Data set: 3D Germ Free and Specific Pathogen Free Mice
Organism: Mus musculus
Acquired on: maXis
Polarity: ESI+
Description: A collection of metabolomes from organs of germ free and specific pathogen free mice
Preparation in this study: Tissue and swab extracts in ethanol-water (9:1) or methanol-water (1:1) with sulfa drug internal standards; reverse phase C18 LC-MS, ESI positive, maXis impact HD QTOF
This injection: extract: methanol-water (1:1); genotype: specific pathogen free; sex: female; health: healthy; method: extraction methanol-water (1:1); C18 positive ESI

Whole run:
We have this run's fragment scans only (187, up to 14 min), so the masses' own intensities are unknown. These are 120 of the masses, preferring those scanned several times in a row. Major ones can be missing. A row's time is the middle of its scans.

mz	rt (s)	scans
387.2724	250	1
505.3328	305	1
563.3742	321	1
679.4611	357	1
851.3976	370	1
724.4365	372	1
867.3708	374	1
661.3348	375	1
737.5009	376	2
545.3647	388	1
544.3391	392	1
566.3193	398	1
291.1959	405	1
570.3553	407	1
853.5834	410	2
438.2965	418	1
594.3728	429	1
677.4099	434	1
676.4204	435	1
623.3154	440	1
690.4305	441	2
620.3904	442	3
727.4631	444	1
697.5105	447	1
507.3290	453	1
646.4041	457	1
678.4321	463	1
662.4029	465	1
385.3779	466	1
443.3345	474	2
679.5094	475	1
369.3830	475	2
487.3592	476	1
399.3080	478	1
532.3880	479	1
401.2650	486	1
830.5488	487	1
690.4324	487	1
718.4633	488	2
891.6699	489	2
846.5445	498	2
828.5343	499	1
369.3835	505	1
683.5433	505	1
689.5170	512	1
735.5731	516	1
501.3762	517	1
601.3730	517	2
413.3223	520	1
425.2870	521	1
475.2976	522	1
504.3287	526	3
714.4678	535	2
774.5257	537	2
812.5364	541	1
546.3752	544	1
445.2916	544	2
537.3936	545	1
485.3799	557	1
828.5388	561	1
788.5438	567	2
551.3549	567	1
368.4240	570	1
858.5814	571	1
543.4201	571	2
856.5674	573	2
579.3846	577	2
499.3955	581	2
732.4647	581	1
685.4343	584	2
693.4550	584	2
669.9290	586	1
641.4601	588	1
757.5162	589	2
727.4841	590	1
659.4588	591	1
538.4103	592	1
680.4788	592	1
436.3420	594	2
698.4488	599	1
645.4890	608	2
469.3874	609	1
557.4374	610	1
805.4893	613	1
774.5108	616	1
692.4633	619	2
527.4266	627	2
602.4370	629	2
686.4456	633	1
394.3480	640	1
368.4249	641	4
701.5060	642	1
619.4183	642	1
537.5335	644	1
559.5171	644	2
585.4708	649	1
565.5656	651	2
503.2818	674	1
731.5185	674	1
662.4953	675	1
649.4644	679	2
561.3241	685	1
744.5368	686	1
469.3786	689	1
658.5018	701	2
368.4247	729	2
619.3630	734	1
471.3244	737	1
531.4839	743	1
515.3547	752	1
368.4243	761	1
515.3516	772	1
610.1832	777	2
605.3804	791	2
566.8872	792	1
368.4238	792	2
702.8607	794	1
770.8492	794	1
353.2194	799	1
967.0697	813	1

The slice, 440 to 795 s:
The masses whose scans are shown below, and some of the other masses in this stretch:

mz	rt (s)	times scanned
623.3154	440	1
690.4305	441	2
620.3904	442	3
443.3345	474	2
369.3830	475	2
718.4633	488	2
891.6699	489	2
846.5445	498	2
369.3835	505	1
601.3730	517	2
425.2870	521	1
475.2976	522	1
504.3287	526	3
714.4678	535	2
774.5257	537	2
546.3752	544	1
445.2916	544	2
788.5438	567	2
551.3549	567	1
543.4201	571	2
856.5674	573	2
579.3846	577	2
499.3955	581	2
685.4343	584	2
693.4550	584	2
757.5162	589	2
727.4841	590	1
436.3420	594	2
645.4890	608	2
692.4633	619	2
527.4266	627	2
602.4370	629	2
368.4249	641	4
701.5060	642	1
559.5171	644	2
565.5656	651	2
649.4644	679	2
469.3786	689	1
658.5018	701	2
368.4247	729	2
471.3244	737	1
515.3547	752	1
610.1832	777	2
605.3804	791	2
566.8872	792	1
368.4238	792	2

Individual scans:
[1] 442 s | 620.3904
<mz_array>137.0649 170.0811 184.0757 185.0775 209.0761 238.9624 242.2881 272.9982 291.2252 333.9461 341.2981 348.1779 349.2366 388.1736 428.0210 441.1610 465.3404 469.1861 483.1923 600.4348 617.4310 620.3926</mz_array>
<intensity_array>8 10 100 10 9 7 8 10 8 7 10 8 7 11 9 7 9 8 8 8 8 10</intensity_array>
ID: Best ion formula, uncertain: C31H59NO9P+. Likely class: Glycerophospholipids.
Assigned peaks: 620.3926 precursor | 388.1736 C14H31NO9P+ | 349.2366 C21H33O4+ | 348.1779 C12H31NO8P+ | 184.0757 C12H10NO+ | 170.0811 C8H12NO3+

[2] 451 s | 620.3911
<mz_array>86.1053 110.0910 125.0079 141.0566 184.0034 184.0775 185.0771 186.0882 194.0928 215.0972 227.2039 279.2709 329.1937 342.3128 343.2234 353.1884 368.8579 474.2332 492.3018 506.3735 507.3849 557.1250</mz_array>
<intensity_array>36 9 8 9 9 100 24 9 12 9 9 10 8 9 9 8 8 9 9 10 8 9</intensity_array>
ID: Best ion formula, uncertain: C31H59NO9P+. This scan alone may not settle the call.

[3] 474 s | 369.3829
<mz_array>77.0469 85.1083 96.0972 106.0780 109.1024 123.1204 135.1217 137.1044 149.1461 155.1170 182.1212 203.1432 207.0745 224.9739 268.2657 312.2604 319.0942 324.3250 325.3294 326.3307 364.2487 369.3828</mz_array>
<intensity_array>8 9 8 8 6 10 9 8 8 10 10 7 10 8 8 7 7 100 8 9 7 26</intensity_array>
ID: C23H49N2O+; most likely C23H48N2O as [M+H]+. No structure assigned.
Assigned peaks: 369.3828 precursor | 324.3250 C21H42NO+ (loss of C2H7N)
Candidates for C23H48N2O [M+H]+, with the chance of each: Stearamidopropyl dimethylamine, CCCCCCCCCCCCCCCCCC(=O)NCCCN(C)C: 46% | N-[3-(dimethylamino)propyl]-16-methylheptadecanamide, CC(C)CCCCCCCCCCCCCCC(=O)NCCCN(C)C: 9% | N-[1-(dimethylamino)propan-2-yl]octadecanamide, CCCCCCCCCCCCCCCCCC(=O)NC(C)CN(C)C: 5% | other: 40%

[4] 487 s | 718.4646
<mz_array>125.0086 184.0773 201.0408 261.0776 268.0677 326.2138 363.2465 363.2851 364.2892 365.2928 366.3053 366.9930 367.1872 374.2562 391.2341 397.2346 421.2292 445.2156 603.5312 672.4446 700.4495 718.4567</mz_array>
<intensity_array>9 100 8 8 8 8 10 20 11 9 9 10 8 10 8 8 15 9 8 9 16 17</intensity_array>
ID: Best ion formula, uncertain: C37H69NO10P+.

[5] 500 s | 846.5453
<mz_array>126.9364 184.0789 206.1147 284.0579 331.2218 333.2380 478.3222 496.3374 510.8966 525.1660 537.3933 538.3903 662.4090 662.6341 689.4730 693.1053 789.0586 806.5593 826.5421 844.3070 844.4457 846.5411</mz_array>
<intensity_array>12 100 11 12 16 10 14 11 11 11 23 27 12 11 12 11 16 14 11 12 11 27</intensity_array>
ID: Best ion formula, uncertain: C44H81NO12P+. This scan alone may not settle the call.

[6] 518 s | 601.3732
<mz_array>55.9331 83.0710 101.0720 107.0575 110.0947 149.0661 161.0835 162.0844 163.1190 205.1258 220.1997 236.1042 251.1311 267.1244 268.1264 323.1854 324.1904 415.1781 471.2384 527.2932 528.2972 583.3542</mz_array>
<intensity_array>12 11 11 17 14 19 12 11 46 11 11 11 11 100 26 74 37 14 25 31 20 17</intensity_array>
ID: Best ion formula, uncertain: C35H53O8+. This scan alone may not settle the call.

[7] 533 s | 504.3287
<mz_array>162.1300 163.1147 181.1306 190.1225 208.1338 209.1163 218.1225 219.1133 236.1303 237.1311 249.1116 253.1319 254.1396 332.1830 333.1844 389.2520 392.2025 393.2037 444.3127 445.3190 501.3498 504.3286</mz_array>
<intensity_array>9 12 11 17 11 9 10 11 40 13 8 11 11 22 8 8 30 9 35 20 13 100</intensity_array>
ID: C27H47NNaO6+; most likely C27H47NO6 as [M+Na]+. No structure assigned. This scan alone may not settle the call.
Assigned peaks: 504.3286 precursor | 444.3127 C27H42NO4+ | 392.2025 C19H31NNaO6+ | 389.2520 C21H36NNaO4+• | 332.1830 C17H27NNaO4+ | 254.1396 C13H20NO4+ | 253.1319 C13H19NO4+• | 249.1116 C14H17O4+ | 209.1163 C12H17O3+ | 208.1338 C12H18NO2+ | 190.1225 C12H16NO+

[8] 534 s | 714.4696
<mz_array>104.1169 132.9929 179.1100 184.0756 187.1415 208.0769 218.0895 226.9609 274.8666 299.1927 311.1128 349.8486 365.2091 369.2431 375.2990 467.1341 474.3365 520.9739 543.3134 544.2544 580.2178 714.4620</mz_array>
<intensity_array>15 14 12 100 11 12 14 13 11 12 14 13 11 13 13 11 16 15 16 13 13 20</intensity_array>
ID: Tentatively the lipid PS 32:2 (C38H70NO10P, [M+H-H2O]+).
Assigned peaks: 714.4620 precursor | 474.3365 C25H49NO5P+ | 369.2431 C24H33O3+ | 208.0769 C14H10NO+ | 184.0756 C12H10NO+

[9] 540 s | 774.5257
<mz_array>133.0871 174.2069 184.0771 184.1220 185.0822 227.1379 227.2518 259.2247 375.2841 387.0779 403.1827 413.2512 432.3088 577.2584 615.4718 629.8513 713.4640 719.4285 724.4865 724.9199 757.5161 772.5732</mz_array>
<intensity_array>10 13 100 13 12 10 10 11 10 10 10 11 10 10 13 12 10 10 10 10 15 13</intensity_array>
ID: Best ion formula, uncertain: C41H77NO10P+.

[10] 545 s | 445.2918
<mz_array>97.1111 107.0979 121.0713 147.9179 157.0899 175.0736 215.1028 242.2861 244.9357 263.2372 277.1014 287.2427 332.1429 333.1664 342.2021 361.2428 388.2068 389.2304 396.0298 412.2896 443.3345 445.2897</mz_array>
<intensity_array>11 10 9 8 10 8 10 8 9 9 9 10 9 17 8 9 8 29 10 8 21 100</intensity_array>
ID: Composition C25H42NaO5+; not identified further. This ion alone may not settle the call.

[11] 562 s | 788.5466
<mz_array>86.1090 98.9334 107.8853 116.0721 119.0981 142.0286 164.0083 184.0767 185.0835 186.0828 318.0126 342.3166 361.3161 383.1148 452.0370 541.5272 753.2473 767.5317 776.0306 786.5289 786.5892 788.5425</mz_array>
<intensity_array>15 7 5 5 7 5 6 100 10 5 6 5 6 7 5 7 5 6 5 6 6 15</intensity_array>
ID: Tentatively the lipid PS 36:2 (C42H78NO10P, [M+H]+). This scan alone may not settle the call.
Assigned peaks: 788.5425 precursor | 342.3166 C24H40N+ | 184.0767 C12H10NO+

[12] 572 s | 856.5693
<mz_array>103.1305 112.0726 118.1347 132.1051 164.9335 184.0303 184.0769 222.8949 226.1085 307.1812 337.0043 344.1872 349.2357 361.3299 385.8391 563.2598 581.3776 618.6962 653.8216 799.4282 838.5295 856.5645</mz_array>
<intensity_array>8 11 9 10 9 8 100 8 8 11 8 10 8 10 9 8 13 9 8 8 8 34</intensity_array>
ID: Best ion formula, uncertain: C46H83NO11P+.

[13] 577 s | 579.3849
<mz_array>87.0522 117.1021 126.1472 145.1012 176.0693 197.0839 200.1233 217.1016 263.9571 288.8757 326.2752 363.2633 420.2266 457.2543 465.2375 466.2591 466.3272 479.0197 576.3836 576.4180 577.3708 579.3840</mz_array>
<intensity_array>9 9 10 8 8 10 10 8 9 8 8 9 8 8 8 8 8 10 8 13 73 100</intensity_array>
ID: Small ions: 145.1012 C11H13+, 117.1021 C5H13N2O+. No confident formula. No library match.

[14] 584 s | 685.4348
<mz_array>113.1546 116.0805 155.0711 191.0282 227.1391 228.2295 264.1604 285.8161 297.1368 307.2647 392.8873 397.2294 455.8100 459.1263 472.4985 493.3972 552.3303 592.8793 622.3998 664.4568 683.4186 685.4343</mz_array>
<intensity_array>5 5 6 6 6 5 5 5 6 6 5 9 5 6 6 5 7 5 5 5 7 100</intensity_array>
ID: Composition C42H63NaO4P+; not identified further. This ion alone may not settle the call.

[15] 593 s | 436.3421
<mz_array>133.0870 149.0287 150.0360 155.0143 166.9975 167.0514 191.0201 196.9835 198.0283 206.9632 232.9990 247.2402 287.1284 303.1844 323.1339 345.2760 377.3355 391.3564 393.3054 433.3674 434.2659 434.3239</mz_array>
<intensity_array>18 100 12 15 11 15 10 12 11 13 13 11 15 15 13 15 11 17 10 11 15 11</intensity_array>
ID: Best ion formula, uncertain: C26H46NO4+. Much of the strong signal is not assigned to this ion.

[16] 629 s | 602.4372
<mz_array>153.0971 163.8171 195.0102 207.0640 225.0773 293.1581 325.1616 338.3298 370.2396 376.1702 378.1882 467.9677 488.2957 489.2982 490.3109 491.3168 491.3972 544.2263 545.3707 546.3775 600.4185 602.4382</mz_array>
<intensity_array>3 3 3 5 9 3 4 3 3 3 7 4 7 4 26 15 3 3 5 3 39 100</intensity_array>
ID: Best ion formula, uncertain: C34H61NNaO6+. This scan alone may not settle the call.

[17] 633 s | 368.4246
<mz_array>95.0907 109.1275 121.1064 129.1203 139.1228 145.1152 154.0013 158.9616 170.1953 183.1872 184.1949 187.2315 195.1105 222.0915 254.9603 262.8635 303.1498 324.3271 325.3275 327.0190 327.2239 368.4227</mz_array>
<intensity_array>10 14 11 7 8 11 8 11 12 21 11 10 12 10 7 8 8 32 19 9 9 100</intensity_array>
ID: Best ion formula, uncertain: C25H54N+. Much of the strong signal is not assigned to this ion.

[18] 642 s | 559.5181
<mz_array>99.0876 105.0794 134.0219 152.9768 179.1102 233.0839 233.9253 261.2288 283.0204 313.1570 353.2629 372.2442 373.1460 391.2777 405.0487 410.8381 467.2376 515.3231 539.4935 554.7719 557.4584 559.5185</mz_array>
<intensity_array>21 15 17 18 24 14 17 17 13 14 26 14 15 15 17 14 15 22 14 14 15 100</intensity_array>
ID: Best ion formula, uncertain: C34H68N2NaO2+. This ion alone may not settle the call. Much of the strong signal is not assigned to this ion.

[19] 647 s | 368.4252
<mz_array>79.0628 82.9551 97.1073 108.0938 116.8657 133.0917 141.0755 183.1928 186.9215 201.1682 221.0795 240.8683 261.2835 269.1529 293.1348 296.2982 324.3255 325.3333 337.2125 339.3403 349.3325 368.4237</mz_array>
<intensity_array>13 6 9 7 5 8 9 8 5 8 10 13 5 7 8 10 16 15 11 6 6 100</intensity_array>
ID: Best ion formula, uncertain: C25H54N+. This scan alone may not settle the call.

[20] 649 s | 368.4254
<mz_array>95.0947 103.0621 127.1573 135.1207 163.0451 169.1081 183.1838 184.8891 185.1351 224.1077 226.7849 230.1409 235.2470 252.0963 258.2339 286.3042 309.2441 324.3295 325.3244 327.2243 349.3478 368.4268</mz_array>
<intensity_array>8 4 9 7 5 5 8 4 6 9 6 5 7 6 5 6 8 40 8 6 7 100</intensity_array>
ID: Best ion formula, uncertain: C25H54N+. This scan alone may not settle the call.

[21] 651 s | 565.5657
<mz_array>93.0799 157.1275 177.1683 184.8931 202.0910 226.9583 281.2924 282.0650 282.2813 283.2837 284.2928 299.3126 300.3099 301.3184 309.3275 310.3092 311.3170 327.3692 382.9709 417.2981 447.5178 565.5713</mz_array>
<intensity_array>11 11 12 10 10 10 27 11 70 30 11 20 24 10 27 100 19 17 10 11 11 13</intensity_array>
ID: Best ion formula, uncertain: C36H73N2O2+.

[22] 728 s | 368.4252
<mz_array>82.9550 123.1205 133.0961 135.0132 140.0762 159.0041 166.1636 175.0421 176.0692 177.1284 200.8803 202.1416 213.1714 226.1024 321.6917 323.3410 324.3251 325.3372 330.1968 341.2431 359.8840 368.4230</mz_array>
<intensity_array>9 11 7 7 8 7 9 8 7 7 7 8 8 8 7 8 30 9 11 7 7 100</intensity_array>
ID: Best ion formula, uncertain: C25H54N+. This scan alone may not settle the call.

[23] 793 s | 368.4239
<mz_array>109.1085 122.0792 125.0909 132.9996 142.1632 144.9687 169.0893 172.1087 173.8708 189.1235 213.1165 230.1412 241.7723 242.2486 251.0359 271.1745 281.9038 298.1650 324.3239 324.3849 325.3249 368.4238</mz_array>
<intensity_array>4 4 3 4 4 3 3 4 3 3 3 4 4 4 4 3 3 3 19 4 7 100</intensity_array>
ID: Best ion formula, uncertain: C25H54N+. This scan alone may not settle the call.

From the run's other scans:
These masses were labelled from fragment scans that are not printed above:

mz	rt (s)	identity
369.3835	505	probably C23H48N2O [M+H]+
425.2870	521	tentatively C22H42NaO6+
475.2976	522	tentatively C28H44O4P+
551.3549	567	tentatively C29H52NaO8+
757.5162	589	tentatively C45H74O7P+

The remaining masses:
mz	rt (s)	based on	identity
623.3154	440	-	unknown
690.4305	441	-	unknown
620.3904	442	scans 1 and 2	tentatively C31H59NO9P+
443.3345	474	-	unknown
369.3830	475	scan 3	probably C23H48N2O [M+H]+
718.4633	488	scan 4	tentatively C37H69NO10P+
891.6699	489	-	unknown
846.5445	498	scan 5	tentatively C44H81NO12P+
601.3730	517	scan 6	tentatively C35H53O8+
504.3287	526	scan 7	probably C27H47NO6 [M+Na]+
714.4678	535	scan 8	tentatively PS 32:2, C38H70NO10P [M+H-H2O]+
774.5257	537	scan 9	tentatively C41H77NO10P+
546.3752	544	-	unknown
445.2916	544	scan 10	probably C25H42NaO5+
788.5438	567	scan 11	tentatively PS 36:2, C42H78NO10P [M+H]+
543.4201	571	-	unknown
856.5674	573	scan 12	tentatively C46H83NO11P+
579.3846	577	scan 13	unknown
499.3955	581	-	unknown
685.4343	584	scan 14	probably C42H63NaO4P+
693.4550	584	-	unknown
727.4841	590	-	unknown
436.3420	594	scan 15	tentatively C26H46NO4+ (the spectrum may be mixed)
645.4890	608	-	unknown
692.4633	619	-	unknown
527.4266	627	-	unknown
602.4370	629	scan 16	tentatively C34H61NNaO6+
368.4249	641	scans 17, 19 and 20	tentatively C25H54N+ (the spectrum may be mixed)
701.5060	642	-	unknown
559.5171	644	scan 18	tentatively C34H68N2NaO2+ (the spectrum may be mixed)
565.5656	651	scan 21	tentatively C36H73N2O2+
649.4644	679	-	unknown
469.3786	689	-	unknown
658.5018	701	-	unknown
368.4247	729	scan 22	tentatively C25H54N+
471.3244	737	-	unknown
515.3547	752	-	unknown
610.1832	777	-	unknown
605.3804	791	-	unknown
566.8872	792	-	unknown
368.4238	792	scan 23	tentatively C25H54N+